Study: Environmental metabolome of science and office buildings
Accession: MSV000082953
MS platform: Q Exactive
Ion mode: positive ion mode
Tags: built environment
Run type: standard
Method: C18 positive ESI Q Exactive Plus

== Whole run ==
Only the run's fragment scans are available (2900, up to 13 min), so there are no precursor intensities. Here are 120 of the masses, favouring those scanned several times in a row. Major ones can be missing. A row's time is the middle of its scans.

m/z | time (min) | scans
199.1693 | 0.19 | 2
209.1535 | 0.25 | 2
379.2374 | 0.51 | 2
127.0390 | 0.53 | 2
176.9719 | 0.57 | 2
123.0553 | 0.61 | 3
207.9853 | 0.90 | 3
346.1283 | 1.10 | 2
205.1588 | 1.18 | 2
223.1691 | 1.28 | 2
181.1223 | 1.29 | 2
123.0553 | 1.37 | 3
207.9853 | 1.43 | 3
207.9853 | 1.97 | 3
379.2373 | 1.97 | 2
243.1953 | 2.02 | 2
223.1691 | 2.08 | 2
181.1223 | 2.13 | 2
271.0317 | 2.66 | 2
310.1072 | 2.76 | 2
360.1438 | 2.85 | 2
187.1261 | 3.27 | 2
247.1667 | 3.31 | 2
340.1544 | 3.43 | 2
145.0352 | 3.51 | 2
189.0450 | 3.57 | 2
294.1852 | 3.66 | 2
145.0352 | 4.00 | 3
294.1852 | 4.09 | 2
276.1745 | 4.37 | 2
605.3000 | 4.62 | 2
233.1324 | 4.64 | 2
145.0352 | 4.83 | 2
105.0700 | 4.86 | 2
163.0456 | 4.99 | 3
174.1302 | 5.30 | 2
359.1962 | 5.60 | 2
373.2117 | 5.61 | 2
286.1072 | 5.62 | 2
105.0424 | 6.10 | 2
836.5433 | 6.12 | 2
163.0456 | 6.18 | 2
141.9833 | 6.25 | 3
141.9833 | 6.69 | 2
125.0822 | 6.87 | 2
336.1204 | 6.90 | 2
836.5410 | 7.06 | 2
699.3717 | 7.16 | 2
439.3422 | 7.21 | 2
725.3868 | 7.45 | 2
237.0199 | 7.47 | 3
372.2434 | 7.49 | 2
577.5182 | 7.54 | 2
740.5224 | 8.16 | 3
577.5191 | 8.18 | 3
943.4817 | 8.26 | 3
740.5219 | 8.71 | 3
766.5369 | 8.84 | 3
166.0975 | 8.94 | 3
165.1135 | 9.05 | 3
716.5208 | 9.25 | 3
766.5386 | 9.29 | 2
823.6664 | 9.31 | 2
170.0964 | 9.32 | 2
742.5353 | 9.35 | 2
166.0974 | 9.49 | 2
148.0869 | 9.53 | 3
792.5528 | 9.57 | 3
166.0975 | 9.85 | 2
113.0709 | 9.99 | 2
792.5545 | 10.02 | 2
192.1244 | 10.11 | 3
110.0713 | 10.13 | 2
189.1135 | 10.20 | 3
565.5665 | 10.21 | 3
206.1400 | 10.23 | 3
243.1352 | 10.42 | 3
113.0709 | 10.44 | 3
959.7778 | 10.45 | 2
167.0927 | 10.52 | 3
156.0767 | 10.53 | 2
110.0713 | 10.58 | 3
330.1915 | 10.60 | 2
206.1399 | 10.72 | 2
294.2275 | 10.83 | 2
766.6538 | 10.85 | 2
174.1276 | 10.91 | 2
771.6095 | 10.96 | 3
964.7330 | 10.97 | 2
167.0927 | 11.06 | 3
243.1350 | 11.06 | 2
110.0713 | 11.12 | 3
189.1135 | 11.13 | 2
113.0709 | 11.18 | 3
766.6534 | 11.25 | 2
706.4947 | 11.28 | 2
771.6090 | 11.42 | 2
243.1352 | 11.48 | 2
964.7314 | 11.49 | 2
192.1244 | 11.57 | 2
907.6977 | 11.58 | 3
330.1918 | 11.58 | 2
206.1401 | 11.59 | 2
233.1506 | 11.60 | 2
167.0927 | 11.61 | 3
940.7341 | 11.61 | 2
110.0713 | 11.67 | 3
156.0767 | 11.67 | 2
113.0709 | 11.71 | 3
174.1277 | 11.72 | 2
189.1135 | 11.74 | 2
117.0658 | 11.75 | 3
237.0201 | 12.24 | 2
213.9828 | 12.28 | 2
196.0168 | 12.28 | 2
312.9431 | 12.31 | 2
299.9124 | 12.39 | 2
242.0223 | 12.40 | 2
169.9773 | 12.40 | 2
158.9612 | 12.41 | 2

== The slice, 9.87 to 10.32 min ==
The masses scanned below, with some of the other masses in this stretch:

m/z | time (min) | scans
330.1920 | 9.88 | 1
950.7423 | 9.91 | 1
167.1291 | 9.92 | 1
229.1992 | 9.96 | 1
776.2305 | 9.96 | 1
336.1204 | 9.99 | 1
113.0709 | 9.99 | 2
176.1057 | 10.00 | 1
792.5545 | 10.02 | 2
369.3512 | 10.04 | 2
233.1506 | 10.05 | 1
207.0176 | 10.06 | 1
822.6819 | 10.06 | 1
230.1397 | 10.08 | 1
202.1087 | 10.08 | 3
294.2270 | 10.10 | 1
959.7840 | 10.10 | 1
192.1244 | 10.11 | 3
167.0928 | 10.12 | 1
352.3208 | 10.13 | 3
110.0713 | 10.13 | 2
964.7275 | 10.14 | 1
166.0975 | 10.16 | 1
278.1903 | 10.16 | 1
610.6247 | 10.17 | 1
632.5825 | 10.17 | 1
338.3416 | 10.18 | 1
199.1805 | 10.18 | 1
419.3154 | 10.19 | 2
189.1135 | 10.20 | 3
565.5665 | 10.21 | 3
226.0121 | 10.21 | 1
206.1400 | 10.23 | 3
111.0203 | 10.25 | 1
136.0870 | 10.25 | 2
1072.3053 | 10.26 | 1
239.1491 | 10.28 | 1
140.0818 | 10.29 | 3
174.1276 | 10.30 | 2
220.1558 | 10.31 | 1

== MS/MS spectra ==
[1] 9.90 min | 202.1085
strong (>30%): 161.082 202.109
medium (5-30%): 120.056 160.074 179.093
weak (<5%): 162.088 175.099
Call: The ion is C10H12N5+. Estimated probability 0.99.
Peak assignments: 202.109: C10H12N5+ precursor; 175.099: C9H11N4+ (loss of HCN); 161.082: C8H9N4+ (loss of C2H3N); 120.056: C6H6N3+ (loss of C4H6N2)

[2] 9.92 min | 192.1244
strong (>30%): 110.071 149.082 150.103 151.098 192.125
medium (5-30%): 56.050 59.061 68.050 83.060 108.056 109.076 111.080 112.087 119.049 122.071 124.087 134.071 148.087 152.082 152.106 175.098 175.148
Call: The ion is C9H14N5+. Estimated probability 0.99.
Peak assignments: 192.125: C9H14N5+ precursor; 175.098: C9H11N4+ (loss of NH3); 152.106: C7H12N4+•; 151.098: C7H11N4+ (loss of C2H3N); 150.103: C8H12N3+ (loss of CH2N2); 149.082: C7H9N4+ (loss of C2H5N); 148.087: C8H10N3+ (loss of CH4N2); 134.071: C7H8N3+ (loss of C2H6N2); 124.087: C6H10N3+ (loss of C3H4N2); 122.071: C6H8N3+ (loss of C3H6N2); 112.087: C5H10N3+ (loss of C4H4N2); 110.071: C5H8N3+ (loss of C4H6N2); 109.076: C6H9N2+ (loss of C3H5N3); 108.056: C5H6N3+ (loss of C4H8N2); 83.060: C4H7N2+; 68.050: C4H6N+; 59.061: C2H7N2+; 56.050: C3H6N+

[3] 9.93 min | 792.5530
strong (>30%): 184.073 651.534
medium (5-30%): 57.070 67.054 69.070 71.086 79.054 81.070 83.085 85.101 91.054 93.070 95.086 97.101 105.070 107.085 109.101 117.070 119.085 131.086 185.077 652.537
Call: The ion is C45H79NO8P+. Estimated probability 1.00. Likely class: Glycerophospholipids.
Peak assignments: 651.534: C43H71O4+; 184.073: C5H15NO4P+; 131.086: C10H11+; 119.085: C9H11+; 117.070: C9H9+; 109.101: C8H13+; 107.085: C8H11+; 105.070: C8H9+; 97.101: C7H13+; 95.086: C7H11+; 93.070: C7H9+; 91.054: C7H7+; 85.101: C6H13+; 83.085: C6H11+; 81.070: C6H9+; 79.054: C6H7+; 71.086: C5H11+; 69.070: C5H9+; 67.054: C5H7+; 57.070: C4H9+

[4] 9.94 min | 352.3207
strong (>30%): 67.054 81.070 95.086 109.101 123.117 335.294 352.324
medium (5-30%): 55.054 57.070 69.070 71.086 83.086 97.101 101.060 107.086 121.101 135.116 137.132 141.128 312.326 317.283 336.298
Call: Tentatively the lipid FA 22:3 (C22H38O2, [M+NH4]+). Estimated probability 0.50.
Peak assignments: 352.324: C22H42NO2+ precursor; 335.294: C22H39O2+ (loss of NH3); 317.283: C22H37O+ (loss of H2O + NH3); 141.128: C9H17O+; 137.132: C10H17+; 135.116: C10H15+; 123.117: C9H15+; 121.101: C9H13+; 109.101: C8H13+; 107.086: C8H11+; 101.060: C5H9O2+; 97.101: C7H13+; 95.086: C7H11+; 83.086: C6H11+; 81.070: C6H9+; 71.086: C5H11+; 69.070: C5H9+; 67.054: C5H7+; 57.070: C4H9+; 55.054: C4H7+

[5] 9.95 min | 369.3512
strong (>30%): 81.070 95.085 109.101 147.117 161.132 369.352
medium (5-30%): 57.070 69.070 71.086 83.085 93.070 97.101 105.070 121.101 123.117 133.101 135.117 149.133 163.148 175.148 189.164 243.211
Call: The ion is C27H45+. Estimated probability 1.00. Likely class: Steroids and steroid derivatives.
Peak assignments: 369.352: C27H45+ precursor; 243.211: C18H27+; 189.164: C14H21+; 175.148: C13H19+; 163.148: C12H19+; 161.132: C12H17+; 149.133: C11H17+; 147.117: C11H15+; 135.117: C10H15+; 133.101: C10H13+; 123.117: C9H15+; 121.101: C9H13+; 109.101: C8H13+; 105.070: C8H9+; 97.101: C7H13+; 95.085: C7H11+; 93.070: C7H9+; 83.085: C6H11+; 81.070: C6H9+; 71.086: C5H11+; 69.070: C5H9+; 57.070: C4H9+

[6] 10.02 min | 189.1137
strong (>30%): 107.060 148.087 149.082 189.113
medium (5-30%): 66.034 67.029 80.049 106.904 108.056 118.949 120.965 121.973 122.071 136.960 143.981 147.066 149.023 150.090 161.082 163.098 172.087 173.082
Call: The ion is C10H13N4+. Estimated probability 0.94.
Peak assignments: 189.113: C10H13N4+ precursor; 173.082: C9H9N4+ (loss of CH4); 172.087: C10H10N3+ (loss of NH3); 163.098: C8H11N4+ (loss of C2H2); 161.082: C8H9N4+ (loss of C2H4); 149.082: C7H9N4+ (loss of C3H4); 148.087: C8H10N3+ (loss of C2H3N); 147.066: C7H7N4+ (loss of C3H6); 122.071: C6H8N3+ (loss of C4H5N); 108.056: C5H6N3+ (loss of C5H7N); 107.060: C6H7N2+ (loss of C4H6N2); 80.049: C5H6N+; 67.029: C3H3N2+; 66.034: C4H4N+

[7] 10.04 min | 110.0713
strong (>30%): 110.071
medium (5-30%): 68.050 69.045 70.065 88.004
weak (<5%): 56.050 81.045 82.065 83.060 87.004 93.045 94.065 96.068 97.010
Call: The ion is C5H8N3+. Estimated probability 1.00.
Peak assignments: 110.071: C5H8N3+ precursor; 93.045: C5H5N2+ (loss of NH3); 83.060: C4H7N2+ (loss of HCN); 81.045: C4H5N2+ (loss of CH3N); 70.065: C4H8N+ (loss of CN2); 69.045: C3H5N2+ (loss of C2H3N); 68.050: C4H6N+ (loss of CH2N2); 56.050: C3H6N+ (loss of C2H2N2)

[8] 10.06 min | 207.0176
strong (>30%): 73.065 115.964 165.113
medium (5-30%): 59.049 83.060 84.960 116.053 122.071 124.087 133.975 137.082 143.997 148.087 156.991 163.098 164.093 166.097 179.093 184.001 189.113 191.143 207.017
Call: Fragments with one fitting formula: 83.060 C4H7N2+, 59.049 C3H7O+. No confident formula. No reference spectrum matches.

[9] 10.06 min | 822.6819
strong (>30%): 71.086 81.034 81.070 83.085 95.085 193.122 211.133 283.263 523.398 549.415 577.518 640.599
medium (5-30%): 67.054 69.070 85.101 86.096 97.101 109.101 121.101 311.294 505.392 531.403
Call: Tentative composition C49H92NO8+.
Peak assignments: 577.518: C37H69O4+; 549.415: C33H57O6+; 523.398: C31H55O6+; 311.294: C20H39O2+; 283.263: C18H35O2+; 211.133: C12H19O3+; 193.122: C12H17O2+; 121.101: C9H13+; 109.101: C8H13+; 97.101: C7H13+; 95.085: C7H11+; 85.101: C6H13+; 83.085: C6H11+; 81.070: C6H9+; 81.034: C5H5O+; 71.086: C5H11+; 69.070: C5H9+; 67.054: C5H7+

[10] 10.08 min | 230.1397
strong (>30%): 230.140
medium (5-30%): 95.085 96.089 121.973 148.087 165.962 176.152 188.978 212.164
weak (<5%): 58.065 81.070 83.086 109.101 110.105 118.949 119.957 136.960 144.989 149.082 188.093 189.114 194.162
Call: The ion is C12H16N5+. Another ion of the same compound would help confirm this.

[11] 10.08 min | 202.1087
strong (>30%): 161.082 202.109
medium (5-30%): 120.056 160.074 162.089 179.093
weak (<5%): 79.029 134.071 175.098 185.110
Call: The ion is C10H12N5+. Estimated probability 0.99.
Peak assignments: 202.109: C10H12N5+ precursor; 175.098: C9H11N4+ (loss of HCN); 161.082: C8H9N4+ (loss of C2H3N); 134.071: C7H8N3+ (loss of C3H4N2); 120.056: C6H6N3+ (loss of C4H6N2); 79.029: C4H3N2+

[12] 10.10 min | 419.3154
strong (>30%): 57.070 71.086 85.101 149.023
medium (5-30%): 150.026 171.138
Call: The ion is C26H43O4+. Estimated probability 1.00. Likely class: Benzene and substituted derivatives.
Peak assignments: 171.138: C10H19O2+; 149.023: C8H5O3+; 85.101: C6H13+; 71.086: C5H11+; 57.070: C4H9+

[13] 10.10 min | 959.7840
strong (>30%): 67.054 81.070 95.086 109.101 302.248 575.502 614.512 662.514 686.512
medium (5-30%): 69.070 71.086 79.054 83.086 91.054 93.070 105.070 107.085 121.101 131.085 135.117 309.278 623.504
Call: Fragments with one fitting formula: 135.117 C10H15+, 131.085 C10H11+, 121.101 C9H13+, 109.101 C8H13+, 107.085 C8H11+, 105.070 C8H9+, 95.086 C7H11+, 93.070 C7H9+, 91.054 C7H7+, 83.086 C6H11+, 81.070 C6H9+, 79.054 C6H7+, 71.086 C5H11+, 69.070 C5H9+, 67.054 C5H7+. No confident formula. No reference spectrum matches.

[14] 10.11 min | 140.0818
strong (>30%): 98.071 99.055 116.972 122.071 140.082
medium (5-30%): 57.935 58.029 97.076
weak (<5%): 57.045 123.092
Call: The ion is C6H10N3O+. Estimated probability 0.99.
Peak assignments: 140.082: C6H10N3O+ precursor; 122.071: C6H8N3+ (loss of H2O); 99.055: C4H7N2O+ (loss of C2H3N); 98.071: C4H8N3+ (loss of C2H2O); 97.076: C5H9N2+ (loss of HNCO); 58.029: C2H4NO+ (loss of C4H6N2); 57.045: C2H5N2+ (loss of C4H5NO)

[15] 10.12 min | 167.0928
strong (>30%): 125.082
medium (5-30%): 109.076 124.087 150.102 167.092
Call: C7H11N4O+; most likely C7H10N4O as [M+H]+. No structure assigned. Estimated probability 0.95. Likely class: Organonitrogen compounds.
Structure candidates for C7H10N4O [M+H]+, most likely first: CC(=O)Nc1nc(C)nc(C)n1 (in silico) (0.06); CC(=O)Nc1nnc(C)c(C)n1 (in silico) (0.05); N-[6-(methylamino)pyrimidin-4-yl]acetamide, CNc1cc(NC(C)=O)ncn1 (0.04); other (0.85)
Peak assignments: 167.092: C7H11N4O+ precursor; 125.082: C5H9N4+ (loss of C2H2O); 124.087: C6H10N3+ (loss of HNCO); 109.076: C6H9N2+ (loss of CH2N2O)

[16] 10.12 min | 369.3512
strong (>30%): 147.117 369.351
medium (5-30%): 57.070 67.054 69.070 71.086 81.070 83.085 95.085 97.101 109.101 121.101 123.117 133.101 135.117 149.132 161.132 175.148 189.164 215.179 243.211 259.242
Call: The ion is C27H45+. Estimated probability 1.00. Likely class: Steroids and steroid derivatives.
Peak assignments: 369.351: C27H45+ precursor; 259.242: C19H31+; 243.211: C18H27+; 215.179: C16H23+; 189.164: C14H21+; 175.148: C13H19+; 161.132: C12H17+; 149.132: C11H17+; 147.117: C11H15+; 135.117: C10H15+; 133.101: C10H13+; 123.117: C9H15+; 121.101: C9H13+; 109.101: C8H13+; 97.101: C7H13+; 95.085: C7H11+; 83.085: C6H11+; 81.070: C6H9+; 71.086: C5H11+; 69.070: C5H9+; 67.054: C5H7+; 57.070: C4H9+

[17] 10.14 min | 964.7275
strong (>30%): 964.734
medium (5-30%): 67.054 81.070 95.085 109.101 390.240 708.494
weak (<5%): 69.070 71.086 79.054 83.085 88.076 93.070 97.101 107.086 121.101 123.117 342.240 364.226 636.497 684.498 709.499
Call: Fragments with one fitting formula: 123.117 C9H15+, 121.101 C9H13+, 109.101 C8H13+, 107.086 C8H11+, 97.101 C7H13+, 95.085 C7H11+, 93.070 C7H9+, 88.076 C4H10NO+, 83.085 C6H11+, 81.070 C6H9+, 79.054 C6H7+, 71.086 C5H11+, 69.070 C5H9+, 67.054 C5H7+. No confident formula. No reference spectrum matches.

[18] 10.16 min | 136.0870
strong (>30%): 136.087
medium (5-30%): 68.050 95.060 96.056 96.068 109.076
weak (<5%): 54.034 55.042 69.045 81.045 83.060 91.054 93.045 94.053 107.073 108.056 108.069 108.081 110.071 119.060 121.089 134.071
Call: The ion is C7H10N3+. Estimated probability 1.00.
Peak assignments: 136.087: C7H10N3+ precursor; 119.060: C7H7N2+ (loss of NH3); 110.071: C5H8N3+ (loss of C2H2); 109.076: C6H9N2+ (loss of HCN); 108.056: C5H6N3+ (loss of C2H4); 96.056: C4H6N3+ (loss of C3H4); 95.060: C5H7N2+ (loss of C2H3N); 94.053: C5H6N2+•; 93.045: C5H5N2+ (loss of C2H5N); 83.060: C4H7N2+ (loss of C3H3N); 81.045: C4H5N2+ (loss of C3H5N); 69.045: C3H5N2+ (loss of C4H5N); 68.050: C4H6N+ (loss of C3H4N2); 54.034: C3H4N+ (loss of C4H6N2)

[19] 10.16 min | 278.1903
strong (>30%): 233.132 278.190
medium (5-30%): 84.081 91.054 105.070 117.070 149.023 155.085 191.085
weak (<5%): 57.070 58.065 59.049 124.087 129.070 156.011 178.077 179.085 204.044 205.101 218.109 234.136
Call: The ion is C20H24N+. Estimated probability 1.00. Likely class: Dibenzocycloheptenes.
Peak assignments: 278.190: C20H24N+ precursor; 233.132: C18H17+ (loss of C2H7N); 218.109: C17H14+•; 205.101: C16H13+ (loss of C4H11N); 191.085: C15H11+ (loss of C5H13N); 179.085: C14H11+ (loss of C6H13N); 155.085: C12H11+; 129.070: C10H9+; 117.070: C9H9+; 105.070: C8H9+; 91.054: C7H7+; 84.081: C5H10N+; 58.065: C3H8N+; 57.070: C4H9+

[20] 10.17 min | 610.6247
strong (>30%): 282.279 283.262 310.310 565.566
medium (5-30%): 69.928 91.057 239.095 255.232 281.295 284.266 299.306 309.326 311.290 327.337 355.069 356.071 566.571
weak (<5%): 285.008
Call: Losses from the precursor: C2H7N to 565.566. Ranked ion formulas (unconfirmed): C38H80N3O2+, score 0.42. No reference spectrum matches.

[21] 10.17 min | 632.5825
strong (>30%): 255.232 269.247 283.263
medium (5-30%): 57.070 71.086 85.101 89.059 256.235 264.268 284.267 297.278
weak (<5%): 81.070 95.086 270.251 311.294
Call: C37H78NO6+; most likely C37H74O6 as [M+NH4]+. No structure assigned. Estimated probability 0.82.
Structure candidates for C37H74O6 [M+NH4]+, most likely first: CCCCCCCCCCCCCCCCCCCCCCCCCCCCC(=O)OCCOCCOCCOCCO (in silico) (0.14); CCCCCCCCCCCCCCCC(=O)OCCOCCOCCOCCOCCCCCCCCCCCCC (0.09); other (0.77)
Peak assignments: 311.294: C20H39O2+; 297.278: C19H37O2+; 283.263: C18H35O2+; 269.247: C17H33O2+; 264.268: C18H34N+; 255.232: C16H31O2+; 95.086: C7H11+; 85.101: C6H13+; 81.070: C6H9+; 71.086: C5H11+; 57.070: C4H9+

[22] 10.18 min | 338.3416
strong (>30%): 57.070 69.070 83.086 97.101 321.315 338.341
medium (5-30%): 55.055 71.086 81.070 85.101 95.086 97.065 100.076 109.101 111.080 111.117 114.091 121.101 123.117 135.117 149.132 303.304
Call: FA 22:1 amide, C22H43NO, [M+H]+ (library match). (fatty acid amide).
Peak assignments: 338.341: C22H44NO+ precursor; 321.315: C22H41O+ (loss of NH3); 303.304: C22H39+ (loss of H2O + NH3); 149.132: C11H17+; 135.117: C10H15+; 123.117: C9H15+; 121.101: C9H13+; 114.091: C6H12NO+; 111.117: C8H15+; 111.080: C7H11O+; 109.101: C8H13+; 100.076: C5H10NO+; 97.101: C7H13+; 97.065: C6H9O+; 95.086: C7H11+; 85.101: C6H13+; 83.086: C6H11+; 81.070: C6H9+; 71.086: C5H11+; 69.070: C5H9+; 57.070: C4H9+; 55.055: C4H7+

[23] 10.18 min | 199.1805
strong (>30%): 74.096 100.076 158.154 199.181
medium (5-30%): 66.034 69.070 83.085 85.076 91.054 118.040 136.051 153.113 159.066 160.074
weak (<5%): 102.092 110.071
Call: The ion is C11H23N2O+. Estimated probability 0.99. Likely class: Organic carbonic acids and derivatives.
Peak assignments: 199.181: C11H23N2O+ precursor; 158.154: C9H20NO+ (loss of C2H3N); 102.092: C5H12NO+ (loss of C6H11N); 100.076: C5H10NO+ (loss of C6H13N); 91.054: C7H7+; 85.076: C4H9N2+; 83.085: C6H11+; 74.096: C4H12N+; 69.070: C5H9+; 66.034: C4H4N+

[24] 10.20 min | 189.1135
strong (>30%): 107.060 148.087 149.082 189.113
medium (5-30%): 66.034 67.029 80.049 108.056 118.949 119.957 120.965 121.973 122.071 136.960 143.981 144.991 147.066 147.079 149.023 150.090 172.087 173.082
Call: Tentative composition C10H13N4+. Estimated probability 0.69.
Peak assignments: 189.113: C10H13N4+ precursor; 173.082: C9H9N4+ (loss of CH4); 172.087: C10H10N3+ (loss of NH3); 149.082: C7H9N4+ (loss of C3H4); 148.087: C8H10N3+ (loss of C2H3N); 147.066: C7H7N4+ (loss of C3H6); 122.071: C6H8N3+ (loss of C4H5N); 108.056: C5H6N3+ (loss of C5H7N); 107.060: C6H7N2+ (loss of C4H6N2); 80.049: C5H6N+; 67.029: C3H3N2+; 66.034: C4H4N+

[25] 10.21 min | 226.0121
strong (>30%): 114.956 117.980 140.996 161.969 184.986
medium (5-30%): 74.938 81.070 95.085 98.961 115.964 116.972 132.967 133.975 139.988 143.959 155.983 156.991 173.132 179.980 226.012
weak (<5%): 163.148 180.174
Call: Reads as inorganic or metal-containing ion. Estimated probability 0.80.

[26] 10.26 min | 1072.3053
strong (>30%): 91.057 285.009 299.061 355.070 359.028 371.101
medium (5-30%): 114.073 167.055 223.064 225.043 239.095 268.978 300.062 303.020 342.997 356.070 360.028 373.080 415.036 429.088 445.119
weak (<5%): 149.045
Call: Reads as siloxane background ion. Estimated probability 0.95.

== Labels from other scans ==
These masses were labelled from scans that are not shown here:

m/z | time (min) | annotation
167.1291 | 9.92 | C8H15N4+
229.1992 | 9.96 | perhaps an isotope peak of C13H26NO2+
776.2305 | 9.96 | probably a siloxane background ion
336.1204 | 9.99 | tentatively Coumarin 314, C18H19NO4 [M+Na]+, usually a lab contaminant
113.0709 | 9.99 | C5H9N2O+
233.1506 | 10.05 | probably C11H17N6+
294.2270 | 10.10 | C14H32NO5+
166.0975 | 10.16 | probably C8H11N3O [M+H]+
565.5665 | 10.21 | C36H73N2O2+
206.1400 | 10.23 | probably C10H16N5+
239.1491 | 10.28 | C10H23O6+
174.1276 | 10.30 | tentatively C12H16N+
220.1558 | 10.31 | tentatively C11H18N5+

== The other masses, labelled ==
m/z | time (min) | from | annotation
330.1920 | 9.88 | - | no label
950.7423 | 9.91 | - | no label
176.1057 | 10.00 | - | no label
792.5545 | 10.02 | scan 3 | C45H79NO8P+
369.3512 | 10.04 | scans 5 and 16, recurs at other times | C27H45+ (perhaps background, or a peak's tail)
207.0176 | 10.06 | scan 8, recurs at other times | no label (perhaps background, or a peak's tail)
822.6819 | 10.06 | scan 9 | tentatively C49H92NO8+
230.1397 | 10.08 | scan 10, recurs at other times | probably C12H16N5+ (perhaps background, or a peak's tail)
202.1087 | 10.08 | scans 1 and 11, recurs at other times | C10H12N5+ (perhaps background, or a peak's tail)
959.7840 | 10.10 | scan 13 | no label
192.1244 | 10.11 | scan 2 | C9H14N5+
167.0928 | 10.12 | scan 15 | probably C7H10N4O [M+H]+
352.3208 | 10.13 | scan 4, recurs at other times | tentatively FA 22:3, C22H38O2 [M+NH4]+ (perhaps background, or a peak's tail)
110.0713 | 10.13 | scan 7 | C5H8N3+
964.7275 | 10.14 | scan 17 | no label
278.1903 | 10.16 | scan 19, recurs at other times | C20H24N+ (perhaps background, or a peak's tail)
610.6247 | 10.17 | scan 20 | no label
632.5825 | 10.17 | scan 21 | probably C37H74O6 [M+NH4]+
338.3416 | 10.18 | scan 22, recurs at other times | putatively FA 22:1 amide, C22H43NO [M+H]+, usually a lab contaminant (perhaps background, or a peak's tail)
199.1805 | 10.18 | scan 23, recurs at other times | C11H23N2O+ (perhaps background, or a peak's tail)
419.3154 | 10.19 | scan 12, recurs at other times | C26H43O4+ (perhaps background, or a peak's tail)
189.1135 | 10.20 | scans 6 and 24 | C10H13N4+
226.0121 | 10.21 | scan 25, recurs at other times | probably an inorganic or metal-containing ion (perhaps background, or a peak's tail)
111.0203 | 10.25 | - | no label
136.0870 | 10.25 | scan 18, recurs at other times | C7H10N3+ (perhaps background, or a peak's tail)
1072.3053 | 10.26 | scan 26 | probably a siloxane background ion
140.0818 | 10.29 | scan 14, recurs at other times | C6H10N3O+ (perhaps background, or a peak's tail)